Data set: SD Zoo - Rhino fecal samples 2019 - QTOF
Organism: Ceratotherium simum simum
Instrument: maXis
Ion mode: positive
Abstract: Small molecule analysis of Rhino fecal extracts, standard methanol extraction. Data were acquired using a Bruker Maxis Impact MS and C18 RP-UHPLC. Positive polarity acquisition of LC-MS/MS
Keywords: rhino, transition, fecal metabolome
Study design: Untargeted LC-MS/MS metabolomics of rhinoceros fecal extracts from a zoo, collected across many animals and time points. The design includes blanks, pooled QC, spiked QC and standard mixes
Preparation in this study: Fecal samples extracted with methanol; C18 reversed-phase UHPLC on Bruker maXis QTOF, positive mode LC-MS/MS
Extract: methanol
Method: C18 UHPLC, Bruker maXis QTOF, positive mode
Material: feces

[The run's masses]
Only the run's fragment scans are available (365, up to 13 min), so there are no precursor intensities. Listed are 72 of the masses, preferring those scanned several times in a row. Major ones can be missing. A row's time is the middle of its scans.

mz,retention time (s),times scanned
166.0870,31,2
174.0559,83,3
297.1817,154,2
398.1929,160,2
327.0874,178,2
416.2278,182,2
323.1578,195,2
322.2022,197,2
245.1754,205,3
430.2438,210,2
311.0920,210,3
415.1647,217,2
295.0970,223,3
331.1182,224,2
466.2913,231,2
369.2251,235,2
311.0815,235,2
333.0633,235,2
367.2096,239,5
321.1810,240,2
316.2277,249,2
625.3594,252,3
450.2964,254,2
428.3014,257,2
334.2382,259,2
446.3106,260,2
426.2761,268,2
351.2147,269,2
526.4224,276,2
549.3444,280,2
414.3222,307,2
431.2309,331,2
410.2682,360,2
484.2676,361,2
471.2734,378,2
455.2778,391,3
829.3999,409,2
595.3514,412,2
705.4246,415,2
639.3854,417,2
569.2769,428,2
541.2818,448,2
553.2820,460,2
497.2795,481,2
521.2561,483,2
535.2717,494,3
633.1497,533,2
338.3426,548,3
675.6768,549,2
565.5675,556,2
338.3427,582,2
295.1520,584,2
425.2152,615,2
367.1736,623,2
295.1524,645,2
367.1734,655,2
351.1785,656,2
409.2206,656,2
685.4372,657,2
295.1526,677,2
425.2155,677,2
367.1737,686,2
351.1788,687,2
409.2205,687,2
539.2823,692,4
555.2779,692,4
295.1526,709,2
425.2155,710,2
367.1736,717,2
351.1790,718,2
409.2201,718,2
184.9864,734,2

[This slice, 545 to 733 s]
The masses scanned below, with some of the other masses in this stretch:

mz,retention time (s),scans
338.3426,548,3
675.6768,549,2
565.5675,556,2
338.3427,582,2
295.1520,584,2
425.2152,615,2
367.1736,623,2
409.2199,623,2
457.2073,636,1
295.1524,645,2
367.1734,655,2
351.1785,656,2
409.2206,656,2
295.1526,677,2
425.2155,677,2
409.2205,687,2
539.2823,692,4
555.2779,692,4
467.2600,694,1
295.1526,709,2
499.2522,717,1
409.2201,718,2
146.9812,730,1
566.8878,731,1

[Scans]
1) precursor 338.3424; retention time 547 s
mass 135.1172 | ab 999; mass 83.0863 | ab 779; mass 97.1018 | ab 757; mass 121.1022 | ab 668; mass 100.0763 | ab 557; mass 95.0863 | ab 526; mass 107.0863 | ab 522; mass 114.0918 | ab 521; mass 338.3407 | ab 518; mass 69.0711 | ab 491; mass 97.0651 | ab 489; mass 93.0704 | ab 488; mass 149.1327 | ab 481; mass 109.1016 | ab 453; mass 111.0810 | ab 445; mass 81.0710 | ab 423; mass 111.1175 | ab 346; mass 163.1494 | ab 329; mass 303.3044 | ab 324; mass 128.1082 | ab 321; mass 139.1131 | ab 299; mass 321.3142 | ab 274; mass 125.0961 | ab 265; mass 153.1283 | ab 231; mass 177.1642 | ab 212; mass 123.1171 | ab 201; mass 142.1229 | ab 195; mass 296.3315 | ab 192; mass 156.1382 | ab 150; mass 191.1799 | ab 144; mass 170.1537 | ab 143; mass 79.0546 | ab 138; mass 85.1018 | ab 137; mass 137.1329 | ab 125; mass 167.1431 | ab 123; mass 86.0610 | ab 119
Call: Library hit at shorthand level: FA 22:1 amide | C22H43NO | [M+H]+.
Assigned peaks:
m/z 69.0711 C5H9+
m/z 81.0710 C6H9+
m/z 83.0863 C6H11+
m/z 85.1018 C6H13+
m/z 86.0610 C4H8NO+
m/z 93.0704 C7H9+
m/z 95.0863 C7H11+
m/z 97.0651 C6H9O+
m/z 97.1018 C7H13+
m/z 100.0763 C5H10NO+
m/z 107.0863 C8H11+
m/z 109.1016 C8H13+
m/z 111.0810 C7H11O+
m/z 111.1175 C8H15+
m/z 114.0918 C6H12NO+
m/z 121.1022 C9H13+
m/z 123.1171 C9H15+
m/z 125.0961 C8H13O+
m/z 128.1082 C7H14NO+
m/z 135.1172 C10H15+
m/z 137.1329 C10H17+
m/z 139.1131 C9H15O+ (loss of C13H29N)
m/z 142.1229 C8H16NO+ (loss of C14H28)
m/z 149.1327 C11H17+
m/z 153.1283 C10H17O+ (loss of C12H27N)
m/z 156.1382 C9H18NO+ (loss of C13H26)
m/z 163.1494 C12H19+
m/z 167.1431 C11H19O+ (loss of C11H25N)
m/z 170.1537 C10H20NO+ (loss of C12H24)
m/z 177.1642 C13H21+
m/z 303.3044 C22H39+ (loss of H2O + NH3)
m/z 321.3142 C22H41O+ (loss of NH3)
m/z 338.3407 C22H44NO+ precursor

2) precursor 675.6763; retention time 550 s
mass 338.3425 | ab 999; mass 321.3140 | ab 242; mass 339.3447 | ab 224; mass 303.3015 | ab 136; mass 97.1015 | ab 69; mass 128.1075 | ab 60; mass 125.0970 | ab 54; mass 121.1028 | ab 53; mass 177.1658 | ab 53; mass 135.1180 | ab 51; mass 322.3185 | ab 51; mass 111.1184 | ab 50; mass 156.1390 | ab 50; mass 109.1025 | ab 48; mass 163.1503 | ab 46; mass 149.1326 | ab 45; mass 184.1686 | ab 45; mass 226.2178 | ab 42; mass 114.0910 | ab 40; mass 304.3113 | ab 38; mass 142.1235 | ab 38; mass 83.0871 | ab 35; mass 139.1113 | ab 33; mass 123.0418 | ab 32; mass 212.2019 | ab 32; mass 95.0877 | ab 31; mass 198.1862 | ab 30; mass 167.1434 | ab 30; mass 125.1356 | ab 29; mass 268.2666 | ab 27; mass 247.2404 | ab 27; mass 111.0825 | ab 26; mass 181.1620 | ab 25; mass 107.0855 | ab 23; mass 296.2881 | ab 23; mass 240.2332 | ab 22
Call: Appears at about the same time as scan 1, and together they fit one molecule, C22H43NO, as [M+H]+ there and [2M+H]+ here. So this ion is probably C44H87N2O2+.
Assigned peaks:
m/z 97.1015 C7H13+
m/z 109.1025 C8H13+
m/z 111.1184 C8H15+
m/z 114.0910 C6H12NO+
m/z 121.1028 C9H13+
m/z 125.0970 C8H13O+
m/z 128.1075 C7H14NO+
m/z 135.1180 C10H15+
m/z 149.1326 C11H17+
m/z 156.1390 C9H18NO+
m/z 163.1503 C12H19+
m/z 177.1658 C13H21+
m/z 184.1686 C11H22NO+
m/z 226.2178 C14H28NO+
m/z 303.3015 C17H39N2O2+
m/z 321.3140 C22H41O+
m/z 338.3425 C22H44NO+

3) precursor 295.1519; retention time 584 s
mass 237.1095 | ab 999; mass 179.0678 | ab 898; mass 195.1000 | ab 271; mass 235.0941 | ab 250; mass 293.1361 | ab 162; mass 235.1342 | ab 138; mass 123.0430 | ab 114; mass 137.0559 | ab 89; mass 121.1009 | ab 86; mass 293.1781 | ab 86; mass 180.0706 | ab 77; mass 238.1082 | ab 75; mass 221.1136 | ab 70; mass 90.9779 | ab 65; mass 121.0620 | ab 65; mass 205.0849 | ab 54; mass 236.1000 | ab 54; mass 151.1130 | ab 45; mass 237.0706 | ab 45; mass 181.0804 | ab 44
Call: Best ion formula, uncertain: C14H24NaO5+. (p = 0.80).
Chance of each structure for C14H24O5 [M+Na]+:
1,2-bis[(4S)-2,2-dimethyl-1,3-dioxolan-4-yl]but-3-en-2-ol, C=CC(O)(CC1COC(C)(C)O1)C1COC(C)(C)O1, p=0.16
not listed, p=0.84
Assigned peaks:
m/z 90.9779 C3NaO2+
m/z 121.0620 C6H10NaO+ (loss of C8H14O4)
m/z 151.1130 C10H15O+ (loss of C4H9NaO4)
m/z 179.0678 C8H12NaO3+ (loss of C6H12O2)
m/z 195.1000 C9H16NaO3+ (loss of C5H8O2)
m/z 221.1136 C11H18NaO3+ (loss of C3H6O2)
m/z 235.0941 C11H16NaO4+ (loss of C3H8O)
m/z 237.1095 C11H18NaO4+ (loss of C3H6O)

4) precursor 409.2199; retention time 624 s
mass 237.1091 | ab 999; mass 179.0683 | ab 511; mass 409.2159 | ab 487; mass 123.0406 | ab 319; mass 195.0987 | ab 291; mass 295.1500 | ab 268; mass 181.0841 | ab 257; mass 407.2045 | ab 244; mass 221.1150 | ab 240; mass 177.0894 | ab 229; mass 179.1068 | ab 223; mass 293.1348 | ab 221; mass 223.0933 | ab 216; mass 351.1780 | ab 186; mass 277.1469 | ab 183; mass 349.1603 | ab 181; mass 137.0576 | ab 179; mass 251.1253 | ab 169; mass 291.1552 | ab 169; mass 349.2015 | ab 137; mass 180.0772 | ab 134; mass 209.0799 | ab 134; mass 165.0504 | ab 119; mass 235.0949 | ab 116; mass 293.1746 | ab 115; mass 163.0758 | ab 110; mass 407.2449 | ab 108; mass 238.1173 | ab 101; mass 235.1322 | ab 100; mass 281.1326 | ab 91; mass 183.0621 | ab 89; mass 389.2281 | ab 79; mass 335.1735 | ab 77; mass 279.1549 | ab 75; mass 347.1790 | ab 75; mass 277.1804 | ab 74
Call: Best ion formula, uncertain: C20H34NaO7+. The call may need more than this one scan. (p = 0.62).
Assigned peaks:
m/z 137.0576 C6H10NaO2+
m/z 177.0894 C9H14NaO2+
m/z 179.0683 C8H12NaO3+
m/z 181.0841 C8H14NaO3+
m/z 183.0621 C7H12NaO4+
m/z 195.0987 C9H16NaO3+
m/z 221.1150 C11H18NaO3+ (loss of C9H16O4)
m/z 223.0933 C10H16NaO4+ (loss of C10H18O3)
m/z 235.0949 C11H16NaO4+ (loss of C9H18O3)
m/z 237.1091 C11H18NaO4+ (loss of C9H16O3)
m/z 251.1253 C12H20NaO4+ (loss of C8H14O3)
m/z 279.1549 C14H24NaO4+ (loss of C6H10O3)
m/z 291.1552 C15H24NaO4+ (loss of C5H10O3)
m/z 293.1348 C14H22NaO5+ (loss of C6H12O2)
m/z 295.1500 C14H24NaO5+ (loss of C6H10O2)
m/z 349.1603 C17H26NaO6+ (loss of C3H8O)
m/z 349.2015 C18H30NaO5+ (loss of C2H4O2)

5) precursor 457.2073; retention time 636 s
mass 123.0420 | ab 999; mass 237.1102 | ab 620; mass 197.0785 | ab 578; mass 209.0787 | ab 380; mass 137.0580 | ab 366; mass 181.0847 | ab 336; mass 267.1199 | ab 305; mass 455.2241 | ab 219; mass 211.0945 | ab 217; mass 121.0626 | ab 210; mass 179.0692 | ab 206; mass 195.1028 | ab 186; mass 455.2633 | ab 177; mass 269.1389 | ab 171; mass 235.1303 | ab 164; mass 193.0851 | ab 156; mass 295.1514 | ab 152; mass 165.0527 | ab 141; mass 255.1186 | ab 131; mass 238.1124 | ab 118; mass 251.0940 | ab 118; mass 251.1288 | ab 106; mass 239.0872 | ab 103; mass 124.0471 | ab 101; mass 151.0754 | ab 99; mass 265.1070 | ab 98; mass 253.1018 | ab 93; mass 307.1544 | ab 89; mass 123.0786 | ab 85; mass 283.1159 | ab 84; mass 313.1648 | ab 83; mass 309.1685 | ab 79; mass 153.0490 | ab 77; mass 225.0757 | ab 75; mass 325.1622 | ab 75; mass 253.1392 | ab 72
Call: Likely formula C20H34O10 ([M+Na]+, ion C20H34NaO10+). A better scan would help confirm this. (p = 0.80).
Assigned peaks:
m/z 121.0626 C6H10NaO+
m/z 123.0786 C6H12NaO+
m/z 137.0580 C6H10NaO2+
m/z 165.0527 C7H10NaO3+
m/z 195.1028 C11H15O3+
m/z 197.0785 C8H14NaO4+
m/z 209.0787 C9H14NaO4+
m/z 211.0945 C9H16NaO4+
m/z 235.1303 C12H20NaO3+
m/z 237.1102 C11H18NaO4+
m/z 251.0940 C13H15O5+
m/z 265.1070 C12H18NaO5+ (loss of C8H16O5)
m/z 267.1199 C12H20NaO5+ (loss of C8H14O5)
m/z 295.1514 C14H24NaO5+ (loss of C6H10O5)
m/z 325.1622 C15H26NaO6+ (loss of C5H8O4)

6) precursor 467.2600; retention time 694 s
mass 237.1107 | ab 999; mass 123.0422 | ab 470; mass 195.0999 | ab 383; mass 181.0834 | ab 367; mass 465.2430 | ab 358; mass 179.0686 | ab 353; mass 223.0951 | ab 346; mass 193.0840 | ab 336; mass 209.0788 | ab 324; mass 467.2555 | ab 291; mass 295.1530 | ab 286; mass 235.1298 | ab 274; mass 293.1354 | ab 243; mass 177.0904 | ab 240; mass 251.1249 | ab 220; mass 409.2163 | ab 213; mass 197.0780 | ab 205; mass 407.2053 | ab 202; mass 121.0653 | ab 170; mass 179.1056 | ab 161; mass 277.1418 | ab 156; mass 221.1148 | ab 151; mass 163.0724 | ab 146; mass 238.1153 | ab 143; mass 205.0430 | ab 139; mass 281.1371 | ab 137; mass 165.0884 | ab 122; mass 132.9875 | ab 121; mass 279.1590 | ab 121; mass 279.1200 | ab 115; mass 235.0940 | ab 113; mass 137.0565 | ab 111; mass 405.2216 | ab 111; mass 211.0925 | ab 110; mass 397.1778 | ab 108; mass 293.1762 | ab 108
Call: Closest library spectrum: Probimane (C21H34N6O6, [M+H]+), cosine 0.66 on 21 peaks; too weak to name it.

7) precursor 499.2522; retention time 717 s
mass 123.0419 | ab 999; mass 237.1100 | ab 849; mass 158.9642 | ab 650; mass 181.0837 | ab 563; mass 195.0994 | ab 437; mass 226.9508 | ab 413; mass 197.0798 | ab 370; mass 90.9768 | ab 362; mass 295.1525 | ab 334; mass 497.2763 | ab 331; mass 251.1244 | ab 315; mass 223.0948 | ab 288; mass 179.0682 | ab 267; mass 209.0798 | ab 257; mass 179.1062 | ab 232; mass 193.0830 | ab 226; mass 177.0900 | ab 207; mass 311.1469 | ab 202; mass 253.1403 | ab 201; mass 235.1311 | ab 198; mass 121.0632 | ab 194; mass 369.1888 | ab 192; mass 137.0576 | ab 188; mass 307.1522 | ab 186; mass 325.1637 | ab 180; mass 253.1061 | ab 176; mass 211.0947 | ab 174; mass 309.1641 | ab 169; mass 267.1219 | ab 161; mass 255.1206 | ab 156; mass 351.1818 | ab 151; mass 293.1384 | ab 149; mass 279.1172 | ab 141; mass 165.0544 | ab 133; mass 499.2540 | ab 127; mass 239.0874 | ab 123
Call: Best ion formula, uncertain: C23H40NaO10+. A better scan would help confirm this. (p = 0.73).
Assigned peaks:
m/z 121.0632 C6H10NaO+
m/z 137.0576 C6H10NaO2+
m/z 179.0682 C8H12NaO3+
m/z 181.0837 C8H14NaO3+
m/z 193.0830 C9H14NaO3+
m/z 195.0994 C9H16NaO3+
m/z 211.0947 C9H16NaO4+
m/z 223.0948 C10H16NaO4+
m/z 235.1311 C12H20NaO3+
m/z 237.1100 C11H18NaO4+
m/z 239.0874 C19H11+
m/z 251.1244 C12H20NaO4+
m/z 253.1403 C12H22NaO4+
m/z 293.1384 C14H22NaO5+
m/z 307.1522 C15H24NaO5+ (loss of C8H16O5)
m/z 311.1469 C14H24NaO6+ (loss of C9H16O4)
m/z 351.1818 C17H28NaO6+ (loss of C6H12O4)
m/z 499.2540 C23H40NaO10+ precursor

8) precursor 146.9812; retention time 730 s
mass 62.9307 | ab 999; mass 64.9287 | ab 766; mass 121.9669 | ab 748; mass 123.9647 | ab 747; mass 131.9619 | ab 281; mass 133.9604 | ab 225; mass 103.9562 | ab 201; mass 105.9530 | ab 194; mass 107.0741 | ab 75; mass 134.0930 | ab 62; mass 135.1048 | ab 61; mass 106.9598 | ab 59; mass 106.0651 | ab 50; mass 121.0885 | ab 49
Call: Likely inorganic or metal-containing ion. (p = 0.80)

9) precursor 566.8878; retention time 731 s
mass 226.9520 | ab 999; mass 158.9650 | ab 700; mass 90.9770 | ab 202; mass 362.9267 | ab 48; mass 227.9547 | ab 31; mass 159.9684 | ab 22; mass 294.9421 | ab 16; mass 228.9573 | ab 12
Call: Likely salt cluster ion. (p = 0.80)

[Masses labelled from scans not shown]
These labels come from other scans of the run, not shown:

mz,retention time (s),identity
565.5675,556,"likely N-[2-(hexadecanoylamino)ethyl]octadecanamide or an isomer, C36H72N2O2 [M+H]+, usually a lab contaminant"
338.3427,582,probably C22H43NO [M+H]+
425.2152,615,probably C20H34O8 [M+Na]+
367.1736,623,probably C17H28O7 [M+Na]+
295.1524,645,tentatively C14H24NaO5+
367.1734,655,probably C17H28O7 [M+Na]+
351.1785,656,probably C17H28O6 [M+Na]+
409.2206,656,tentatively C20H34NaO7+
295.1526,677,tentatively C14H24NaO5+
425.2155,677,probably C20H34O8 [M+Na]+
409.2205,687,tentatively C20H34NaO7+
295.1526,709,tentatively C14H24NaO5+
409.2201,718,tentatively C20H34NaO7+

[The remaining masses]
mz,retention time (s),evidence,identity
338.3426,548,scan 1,"putatively FA 22:1 amide, C22H43NO [M+H]+, usually a lab contaminant"
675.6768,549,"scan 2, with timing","probably [2M+H]+ of the molecule that gives 338.3426 (putatively FA 22:1 amide), usually a lab contaminant"
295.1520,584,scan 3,tentatively C14H24NaO5+
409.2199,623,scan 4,tentatively C20H34NaO7+
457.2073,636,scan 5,probably C20H34O10 [M+Na]+
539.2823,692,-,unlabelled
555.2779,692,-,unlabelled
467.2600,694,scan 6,unlabelled
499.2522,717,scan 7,tentatively C23H40NaO10+
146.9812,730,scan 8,probably an inorganic or metal-containing ion
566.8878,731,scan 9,probably a salt cluster ion

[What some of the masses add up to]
- At 548 s, 2 masses probably come from one molecule, putatively FA 22:1 amide (C22H43NO), usually a lab contaminant: 338.3426 [M+H]+ and 675.6768 [2M+H]+.